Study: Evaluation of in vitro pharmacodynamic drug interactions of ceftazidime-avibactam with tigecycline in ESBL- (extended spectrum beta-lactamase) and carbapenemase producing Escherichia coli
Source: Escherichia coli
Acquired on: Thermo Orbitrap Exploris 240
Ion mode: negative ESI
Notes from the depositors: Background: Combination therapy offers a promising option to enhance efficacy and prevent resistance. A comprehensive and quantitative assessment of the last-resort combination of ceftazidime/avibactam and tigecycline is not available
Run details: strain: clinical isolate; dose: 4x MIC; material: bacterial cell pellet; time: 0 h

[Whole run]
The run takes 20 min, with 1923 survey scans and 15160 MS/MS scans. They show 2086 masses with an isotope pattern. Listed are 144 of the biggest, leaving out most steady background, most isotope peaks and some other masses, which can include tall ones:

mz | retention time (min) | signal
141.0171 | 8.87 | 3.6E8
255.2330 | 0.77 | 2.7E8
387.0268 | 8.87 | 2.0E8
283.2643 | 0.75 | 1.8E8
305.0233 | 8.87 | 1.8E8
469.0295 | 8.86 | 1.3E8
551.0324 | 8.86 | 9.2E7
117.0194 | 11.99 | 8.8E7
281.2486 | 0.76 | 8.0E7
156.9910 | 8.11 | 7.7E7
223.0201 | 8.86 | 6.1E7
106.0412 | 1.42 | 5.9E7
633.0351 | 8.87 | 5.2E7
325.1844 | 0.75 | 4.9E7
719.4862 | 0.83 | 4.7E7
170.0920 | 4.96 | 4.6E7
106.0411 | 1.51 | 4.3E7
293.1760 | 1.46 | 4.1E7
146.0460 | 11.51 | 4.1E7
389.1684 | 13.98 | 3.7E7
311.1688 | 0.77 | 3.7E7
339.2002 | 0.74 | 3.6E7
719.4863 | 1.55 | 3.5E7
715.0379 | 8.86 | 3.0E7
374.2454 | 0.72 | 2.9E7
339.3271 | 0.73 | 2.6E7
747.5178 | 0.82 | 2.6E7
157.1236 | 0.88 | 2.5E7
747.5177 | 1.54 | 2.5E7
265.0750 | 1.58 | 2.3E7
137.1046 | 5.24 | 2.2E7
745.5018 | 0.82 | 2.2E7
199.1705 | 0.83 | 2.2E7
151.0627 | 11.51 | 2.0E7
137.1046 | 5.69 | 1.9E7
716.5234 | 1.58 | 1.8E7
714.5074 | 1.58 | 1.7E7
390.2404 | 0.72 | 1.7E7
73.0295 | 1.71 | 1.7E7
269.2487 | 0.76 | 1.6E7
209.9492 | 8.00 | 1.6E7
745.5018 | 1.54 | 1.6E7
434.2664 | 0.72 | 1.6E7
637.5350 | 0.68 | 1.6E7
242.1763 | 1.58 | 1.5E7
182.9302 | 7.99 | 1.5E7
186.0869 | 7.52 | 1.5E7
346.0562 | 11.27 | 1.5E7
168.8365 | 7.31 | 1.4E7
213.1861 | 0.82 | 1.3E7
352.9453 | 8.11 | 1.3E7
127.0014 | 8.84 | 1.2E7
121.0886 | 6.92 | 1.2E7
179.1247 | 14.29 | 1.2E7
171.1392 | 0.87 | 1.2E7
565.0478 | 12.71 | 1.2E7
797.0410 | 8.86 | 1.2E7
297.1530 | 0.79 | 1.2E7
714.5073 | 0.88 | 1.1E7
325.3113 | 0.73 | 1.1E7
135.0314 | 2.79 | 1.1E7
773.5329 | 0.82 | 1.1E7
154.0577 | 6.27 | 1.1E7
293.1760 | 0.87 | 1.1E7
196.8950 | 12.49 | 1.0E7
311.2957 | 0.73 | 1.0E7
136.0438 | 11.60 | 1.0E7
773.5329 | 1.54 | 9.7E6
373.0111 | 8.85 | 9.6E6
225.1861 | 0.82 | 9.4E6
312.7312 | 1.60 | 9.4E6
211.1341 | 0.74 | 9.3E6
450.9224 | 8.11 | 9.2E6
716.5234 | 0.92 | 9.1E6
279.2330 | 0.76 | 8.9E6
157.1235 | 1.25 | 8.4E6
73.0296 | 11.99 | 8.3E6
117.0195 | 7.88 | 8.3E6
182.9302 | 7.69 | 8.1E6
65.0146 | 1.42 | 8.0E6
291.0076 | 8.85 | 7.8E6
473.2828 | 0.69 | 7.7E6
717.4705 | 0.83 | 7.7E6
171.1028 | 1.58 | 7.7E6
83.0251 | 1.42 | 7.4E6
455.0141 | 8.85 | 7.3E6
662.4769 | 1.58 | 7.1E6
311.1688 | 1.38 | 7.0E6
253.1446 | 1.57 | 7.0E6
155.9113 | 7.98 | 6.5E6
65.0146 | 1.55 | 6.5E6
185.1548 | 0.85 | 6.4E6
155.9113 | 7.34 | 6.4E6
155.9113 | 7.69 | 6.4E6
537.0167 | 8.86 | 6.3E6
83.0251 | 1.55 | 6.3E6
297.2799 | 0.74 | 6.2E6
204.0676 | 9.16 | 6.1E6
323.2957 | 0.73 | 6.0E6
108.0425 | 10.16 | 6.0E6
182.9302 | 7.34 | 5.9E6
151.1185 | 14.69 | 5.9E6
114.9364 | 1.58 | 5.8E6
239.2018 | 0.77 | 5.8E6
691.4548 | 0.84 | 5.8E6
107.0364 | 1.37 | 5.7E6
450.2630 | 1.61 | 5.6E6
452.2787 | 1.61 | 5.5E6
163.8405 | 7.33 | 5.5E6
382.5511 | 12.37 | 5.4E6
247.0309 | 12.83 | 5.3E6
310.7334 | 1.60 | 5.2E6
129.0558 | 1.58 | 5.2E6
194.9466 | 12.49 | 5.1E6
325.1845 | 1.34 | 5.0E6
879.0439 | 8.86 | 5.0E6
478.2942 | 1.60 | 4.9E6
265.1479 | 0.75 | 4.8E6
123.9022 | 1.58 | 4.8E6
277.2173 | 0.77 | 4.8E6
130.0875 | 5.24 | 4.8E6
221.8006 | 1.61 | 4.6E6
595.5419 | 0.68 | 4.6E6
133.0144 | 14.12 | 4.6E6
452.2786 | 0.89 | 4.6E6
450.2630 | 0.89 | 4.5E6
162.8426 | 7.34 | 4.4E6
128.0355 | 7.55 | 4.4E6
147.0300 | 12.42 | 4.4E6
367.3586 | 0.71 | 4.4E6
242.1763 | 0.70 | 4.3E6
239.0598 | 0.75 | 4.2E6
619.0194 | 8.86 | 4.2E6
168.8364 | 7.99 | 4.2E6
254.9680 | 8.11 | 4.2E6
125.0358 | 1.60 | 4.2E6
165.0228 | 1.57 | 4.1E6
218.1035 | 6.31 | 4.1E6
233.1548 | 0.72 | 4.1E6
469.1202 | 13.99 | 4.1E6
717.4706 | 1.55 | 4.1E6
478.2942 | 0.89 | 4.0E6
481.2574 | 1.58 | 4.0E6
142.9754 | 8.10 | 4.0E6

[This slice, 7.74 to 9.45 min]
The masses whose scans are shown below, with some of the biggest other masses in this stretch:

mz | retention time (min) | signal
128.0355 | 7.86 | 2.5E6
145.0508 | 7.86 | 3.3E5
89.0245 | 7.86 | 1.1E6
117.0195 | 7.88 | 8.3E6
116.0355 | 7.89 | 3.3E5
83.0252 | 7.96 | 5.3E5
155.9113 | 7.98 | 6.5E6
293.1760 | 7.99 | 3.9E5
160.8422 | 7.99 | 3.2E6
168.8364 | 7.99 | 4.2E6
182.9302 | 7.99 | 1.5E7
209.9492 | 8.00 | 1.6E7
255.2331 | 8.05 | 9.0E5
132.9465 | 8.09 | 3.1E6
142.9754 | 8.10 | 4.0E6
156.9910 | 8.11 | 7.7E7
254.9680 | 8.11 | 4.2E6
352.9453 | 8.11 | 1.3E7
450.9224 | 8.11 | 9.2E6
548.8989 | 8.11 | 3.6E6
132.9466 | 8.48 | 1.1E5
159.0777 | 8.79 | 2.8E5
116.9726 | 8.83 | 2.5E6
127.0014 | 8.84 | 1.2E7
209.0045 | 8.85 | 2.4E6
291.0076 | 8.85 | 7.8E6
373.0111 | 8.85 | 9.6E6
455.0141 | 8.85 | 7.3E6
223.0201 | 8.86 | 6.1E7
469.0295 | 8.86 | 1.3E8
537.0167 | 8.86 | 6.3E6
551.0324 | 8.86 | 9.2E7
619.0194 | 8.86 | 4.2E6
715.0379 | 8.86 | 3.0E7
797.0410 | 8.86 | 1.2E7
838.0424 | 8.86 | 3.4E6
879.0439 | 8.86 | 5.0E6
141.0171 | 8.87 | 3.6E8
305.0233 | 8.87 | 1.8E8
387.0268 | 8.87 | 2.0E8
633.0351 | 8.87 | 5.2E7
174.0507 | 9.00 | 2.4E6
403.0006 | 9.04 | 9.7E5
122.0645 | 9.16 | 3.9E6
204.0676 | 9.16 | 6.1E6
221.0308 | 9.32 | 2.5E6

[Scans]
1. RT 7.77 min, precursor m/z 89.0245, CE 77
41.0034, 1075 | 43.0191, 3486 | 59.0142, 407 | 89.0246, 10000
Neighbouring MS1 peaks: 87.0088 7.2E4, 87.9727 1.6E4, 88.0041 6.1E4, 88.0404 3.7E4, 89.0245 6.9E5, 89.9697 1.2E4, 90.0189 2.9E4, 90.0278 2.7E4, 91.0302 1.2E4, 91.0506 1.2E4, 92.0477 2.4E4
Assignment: Ion formula C3H5O3-; adduct and structure open. Confidence 1.00.
Fragment ions:
- 41.0034 C2HO- (CH4O2 lost)
- 43.0191 C2H3O- (CH2O2 lost)
- 59.0142 C2H3O2- (CH2O lost)
- 89.0246 C3H5O3- (precursor)

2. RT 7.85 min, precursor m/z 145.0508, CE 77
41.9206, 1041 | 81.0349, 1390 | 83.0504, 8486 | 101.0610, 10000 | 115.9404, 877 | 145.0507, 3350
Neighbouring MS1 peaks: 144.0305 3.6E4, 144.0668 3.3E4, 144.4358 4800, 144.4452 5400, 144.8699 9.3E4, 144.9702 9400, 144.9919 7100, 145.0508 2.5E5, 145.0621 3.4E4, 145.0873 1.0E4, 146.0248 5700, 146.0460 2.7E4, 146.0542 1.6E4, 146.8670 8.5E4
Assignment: Ion formula C6H9O4-; adduct and structure open. Confidence 1.00.
Fragment ions:
- 81.0349 C5H5O- (CH2O2 + H2O lost)
- 83.0504 C5H7O- (CH2O3 lost)
- 101.0610 C5H9O2- (CO2 lost)
- 145.0507 C6H9O4- (precursor)

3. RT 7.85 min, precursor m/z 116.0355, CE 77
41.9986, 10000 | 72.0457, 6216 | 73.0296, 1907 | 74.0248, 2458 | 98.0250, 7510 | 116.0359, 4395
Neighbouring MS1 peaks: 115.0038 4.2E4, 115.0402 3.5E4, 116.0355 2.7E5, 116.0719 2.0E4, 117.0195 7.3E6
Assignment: Ion formula C4H6NO3-; adduct and structure open. Confidence 1.00.
Fragment ions:
- 41.9986 CNO- (C3H6O2 lost)
- 72.0457 C3H6NO- (CO2 lost)
- 73.0296 C3H5O2- (HNCO lost)
- 74.0248 C2H4NO2- (C2H2O lost)
- 98.0250 C4H4NO2- (H2O lost)
- 116.0359 C4H6NO3- (precursor)

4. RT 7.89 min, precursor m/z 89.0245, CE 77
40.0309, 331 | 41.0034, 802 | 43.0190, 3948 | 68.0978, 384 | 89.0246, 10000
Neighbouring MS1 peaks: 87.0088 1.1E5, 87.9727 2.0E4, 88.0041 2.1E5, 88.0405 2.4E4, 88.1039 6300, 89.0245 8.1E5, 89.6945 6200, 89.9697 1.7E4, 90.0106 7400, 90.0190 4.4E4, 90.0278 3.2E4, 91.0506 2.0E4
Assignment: Ion formula C3H5O3-; adduct and structure open. Confidence 1.00.
Fragment ions:
- 41.0034 C2HO- (CH4O2 lost)
- 43.0190 C2H3O- (CH2O2 lost)
- 89.0246 C3H5O3- (precursor)

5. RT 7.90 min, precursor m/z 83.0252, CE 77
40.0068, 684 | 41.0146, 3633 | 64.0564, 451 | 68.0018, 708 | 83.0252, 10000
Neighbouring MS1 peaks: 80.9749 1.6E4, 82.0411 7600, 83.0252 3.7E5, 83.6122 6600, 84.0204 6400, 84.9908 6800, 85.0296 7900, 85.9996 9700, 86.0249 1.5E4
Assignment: Likely formula C3H4N2O ([M-H]-, ion C3H3N2O-). Confidence 0.99.
Fragment ions:
- 68.0018 C2N2O-•
- 83.0252 C3H3N2O- (precursor)
Structure candidates for C3H4N2O [M-H]-, most likely first:
- N-cyanoacetamide, CC(=O)NC#N: 43%
- none of these: 57%

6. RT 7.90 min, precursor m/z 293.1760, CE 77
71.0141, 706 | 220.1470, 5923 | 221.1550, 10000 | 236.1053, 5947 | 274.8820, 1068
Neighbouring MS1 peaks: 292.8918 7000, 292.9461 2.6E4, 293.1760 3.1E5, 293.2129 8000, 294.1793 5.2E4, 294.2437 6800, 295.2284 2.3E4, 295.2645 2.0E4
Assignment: Formula only (level 4): ion C17H25O4-; adduct uncertain.
Fragment ions:
- 71.0141 C3H3O2-
- 220.1470 C14H20O2-•
- 221.1550 C14H21O2- (C3H4O2 lost)
- 236.1053 C13H16O4-•

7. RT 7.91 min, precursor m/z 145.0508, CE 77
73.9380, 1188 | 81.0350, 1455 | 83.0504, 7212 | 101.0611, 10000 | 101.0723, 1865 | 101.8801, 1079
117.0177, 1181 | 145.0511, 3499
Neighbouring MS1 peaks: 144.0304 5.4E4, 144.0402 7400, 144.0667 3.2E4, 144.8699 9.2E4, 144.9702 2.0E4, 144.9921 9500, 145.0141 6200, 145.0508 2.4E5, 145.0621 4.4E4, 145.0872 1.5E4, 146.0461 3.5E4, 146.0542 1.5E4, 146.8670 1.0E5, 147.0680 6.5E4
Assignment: Ion formula C6H9O4-; adduct and structure open. Confidence 1.00. Class: Fatty Acyls.
Fragment ions:
- 81.0350 C5H5O- (CH2O2 + H2O lost)
- 83.0504 C5H7O- (CH2O3 lost)
- 101.0611 C5H9O2- (CO2 lost)
- 145.0511 C6H9O4- (precursor)

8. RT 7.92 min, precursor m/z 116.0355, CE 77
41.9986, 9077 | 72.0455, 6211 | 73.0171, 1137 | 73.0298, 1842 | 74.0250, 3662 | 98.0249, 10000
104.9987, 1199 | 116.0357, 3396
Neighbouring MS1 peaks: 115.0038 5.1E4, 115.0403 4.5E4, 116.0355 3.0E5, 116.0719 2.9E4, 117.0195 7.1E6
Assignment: Ion formula C4H6NO3-; adduct and structure open. Confidence 1.00.
Fragment ions:
- 41.9986 CNO- (C3H6O2 lost)
- 72.0455 C3H6NO- (CO2 lost)
- 73.0298 C3H5O2- (HNCO lost)
- 74.0250 C2H4NO2- (C2H2O lost)
- 98.0249 C4H4NO2- (H2O lost)
- 116.0357 C4H6NO3- (precursor)

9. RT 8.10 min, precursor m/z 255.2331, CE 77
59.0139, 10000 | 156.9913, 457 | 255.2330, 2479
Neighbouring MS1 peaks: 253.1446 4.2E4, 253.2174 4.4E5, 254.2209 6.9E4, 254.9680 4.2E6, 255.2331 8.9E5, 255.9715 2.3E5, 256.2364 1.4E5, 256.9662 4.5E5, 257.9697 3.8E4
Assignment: Likely formula C16H32O2 ([M-H]-, ion C16H31O2-). Confidence 0.94.
Fragment ions:
- 59.0139 C2H3O2- (C14H28 lost)
- 255.2330 C16H31O2- (precursor)

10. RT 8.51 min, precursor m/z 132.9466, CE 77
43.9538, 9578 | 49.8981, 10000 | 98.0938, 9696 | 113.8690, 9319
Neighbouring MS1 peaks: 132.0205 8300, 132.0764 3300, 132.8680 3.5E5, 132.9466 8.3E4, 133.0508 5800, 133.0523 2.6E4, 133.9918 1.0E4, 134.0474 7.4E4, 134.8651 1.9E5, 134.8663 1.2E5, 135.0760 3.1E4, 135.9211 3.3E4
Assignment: Reads as inorganic or metal-containing ion. Confidence 0.65. The spectrum may be mixed.

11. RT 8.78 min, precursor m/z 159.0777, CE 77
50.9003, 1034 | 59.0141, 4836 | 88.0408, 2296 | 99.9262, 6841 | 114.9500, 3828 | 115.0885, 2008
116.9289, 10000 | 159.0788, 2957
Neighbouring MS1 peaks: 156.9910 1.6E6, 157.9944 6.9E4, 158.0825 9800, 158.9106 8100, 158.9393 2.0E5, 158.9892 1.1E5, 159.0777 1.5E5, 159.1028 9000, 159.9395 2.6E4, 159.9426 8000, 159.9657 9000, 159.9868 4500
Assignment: Ion formula C6H11N2O3-; adduct and structure open. Some main peaks are unassigned, so the spectrum may be mixed. The spectrum may be mixed.

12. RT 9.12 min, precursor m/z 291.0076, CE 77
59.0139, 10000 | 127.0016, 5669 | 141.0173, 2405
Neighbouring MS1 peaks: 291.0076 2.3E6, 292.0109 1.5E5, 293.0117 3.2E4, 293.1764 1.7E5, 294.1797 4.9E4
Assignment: Ion formula C7H14Cl2N2O4P-; adduct and structure open. This scan alone may not settle the call.

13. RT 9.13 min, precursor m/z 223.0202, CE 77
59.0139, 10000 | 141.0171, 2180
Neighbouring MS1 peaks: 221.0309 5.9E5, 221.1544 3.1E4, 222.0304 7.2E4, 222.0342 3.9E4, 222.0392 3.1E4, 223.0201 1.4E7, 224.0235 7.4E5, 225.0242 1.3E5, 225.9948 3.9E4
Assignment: Likely salt cluster ion: C6H9O6Na2-. Confidence 0.97.

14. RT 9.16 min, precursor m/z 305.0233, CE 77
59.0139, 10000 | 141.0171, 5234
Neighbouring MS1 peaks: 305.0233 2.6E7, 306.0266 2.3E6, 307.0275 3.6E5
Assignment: Likely salt cluster ion: C8H12O8Na3-. Confidence 0.97.

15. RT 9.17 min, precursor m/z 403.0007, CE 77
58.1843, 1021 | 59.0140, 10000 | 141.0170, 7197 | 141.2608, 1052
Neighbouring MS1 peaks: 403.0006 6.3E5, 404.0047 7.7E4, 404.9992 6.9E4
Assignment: Likely salt cluster ion: C8H15O12PNa3-. Confidence 0.97.

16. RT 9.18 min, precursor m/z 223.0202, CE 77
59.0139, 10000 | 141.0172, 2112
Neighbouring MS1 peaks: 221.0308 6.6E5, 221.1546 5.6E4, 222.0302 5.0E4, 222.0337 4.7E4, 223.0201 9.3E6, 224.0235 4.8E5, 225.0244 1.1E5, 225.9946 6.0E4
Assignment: Likely salt cluster ion: C6H9O6Na2-. Confidence 0.97.

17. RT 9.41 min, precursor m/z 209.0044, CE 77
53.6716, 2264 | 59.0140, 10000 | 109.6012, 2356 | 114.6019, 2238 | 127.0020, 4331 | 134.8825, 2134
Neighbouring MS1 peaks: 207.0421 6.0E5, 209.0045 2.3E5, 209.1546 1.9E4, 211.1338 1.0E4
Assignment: Likely salt cluster ion: C5H7O6Na2-. This scan alone may not settle the call. Confidence 0.94.

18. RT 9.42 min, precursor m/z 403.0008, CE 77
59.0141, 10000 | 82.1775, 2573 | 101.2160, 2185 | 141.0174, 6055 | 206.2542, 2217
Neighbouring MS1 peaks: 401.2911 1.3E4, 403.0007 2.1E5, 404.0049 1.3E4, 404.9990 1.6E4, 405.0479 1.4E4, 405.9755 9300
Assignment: Likely salt cluster ion: C10H15O10Na3K-. This scan alone may not settle the call. Confidence 0.94.

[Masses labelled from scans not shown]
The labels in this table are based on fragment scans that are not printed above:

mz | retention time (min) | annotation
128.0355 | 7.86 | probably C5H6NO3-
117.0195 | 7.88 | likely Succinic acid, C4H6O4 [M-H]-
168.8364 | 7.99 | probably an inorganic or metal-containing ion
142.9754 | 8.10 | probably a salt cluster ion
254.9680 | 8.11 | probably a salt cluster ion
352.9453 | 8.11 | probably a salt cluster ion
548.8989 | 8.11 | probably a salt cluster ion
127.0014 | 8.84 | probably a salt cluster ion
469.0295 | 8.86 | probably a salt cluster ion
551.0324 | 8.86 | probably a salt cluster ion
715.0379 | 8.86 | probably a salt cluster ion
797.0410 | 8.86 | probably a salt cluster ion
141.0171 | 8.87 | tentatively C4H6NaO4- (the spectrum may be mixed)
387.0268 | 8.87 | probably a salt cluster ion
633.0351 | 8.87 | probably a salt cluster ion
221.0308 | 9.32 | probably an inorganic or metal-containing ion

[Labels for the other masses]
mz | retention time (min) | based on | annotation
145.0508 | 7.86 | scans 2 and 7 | C6H9O4-
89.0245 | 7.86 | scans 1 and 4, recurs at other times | C3H5O3- (perhaps background, or a peak's tail)
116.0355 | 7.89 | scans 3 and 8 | C4H6NO3-
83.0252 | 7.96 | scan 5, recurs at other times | probably C3H4N2O [M-H]- (perhaps background, or a peak's tail)
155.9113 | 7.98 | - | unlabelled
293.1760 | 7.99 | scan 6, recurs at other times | C17H25O4- (perhaps background, or a peak's tail)
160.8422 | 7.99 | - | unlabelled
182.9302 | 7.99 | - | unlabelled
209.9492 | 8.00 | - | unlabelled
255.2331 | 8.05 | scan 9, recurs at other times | probably C16H32O2 [M-H]- (perhaps background, or a peak's tail)
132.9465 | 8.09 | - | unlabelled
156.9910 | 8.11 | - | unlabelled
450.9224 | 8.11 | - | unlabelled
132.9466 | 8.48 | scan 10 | probably an inorganic or metal-containing ion
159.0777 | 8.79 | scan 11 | probably C6H11N2O3- (the spectrum may be mixed)
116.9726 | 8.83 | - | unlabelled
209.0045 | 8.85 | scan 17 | probably a salt cluster ion
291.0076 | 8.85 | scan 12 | probably C7H14Cl2N2O4P-
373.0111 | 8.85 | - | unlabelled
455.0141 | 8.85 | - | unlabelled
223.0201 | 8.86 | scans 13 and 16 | probably a salt cluster ion
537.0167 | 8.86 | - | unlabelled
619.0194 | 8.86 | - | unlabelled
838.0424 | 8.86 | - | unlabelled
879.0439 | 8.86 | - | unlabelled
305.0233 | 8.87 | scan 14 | probably a salt cluster ion
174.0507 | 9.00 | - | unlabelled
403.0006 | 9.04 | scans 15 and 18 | probably a salt cluster ion
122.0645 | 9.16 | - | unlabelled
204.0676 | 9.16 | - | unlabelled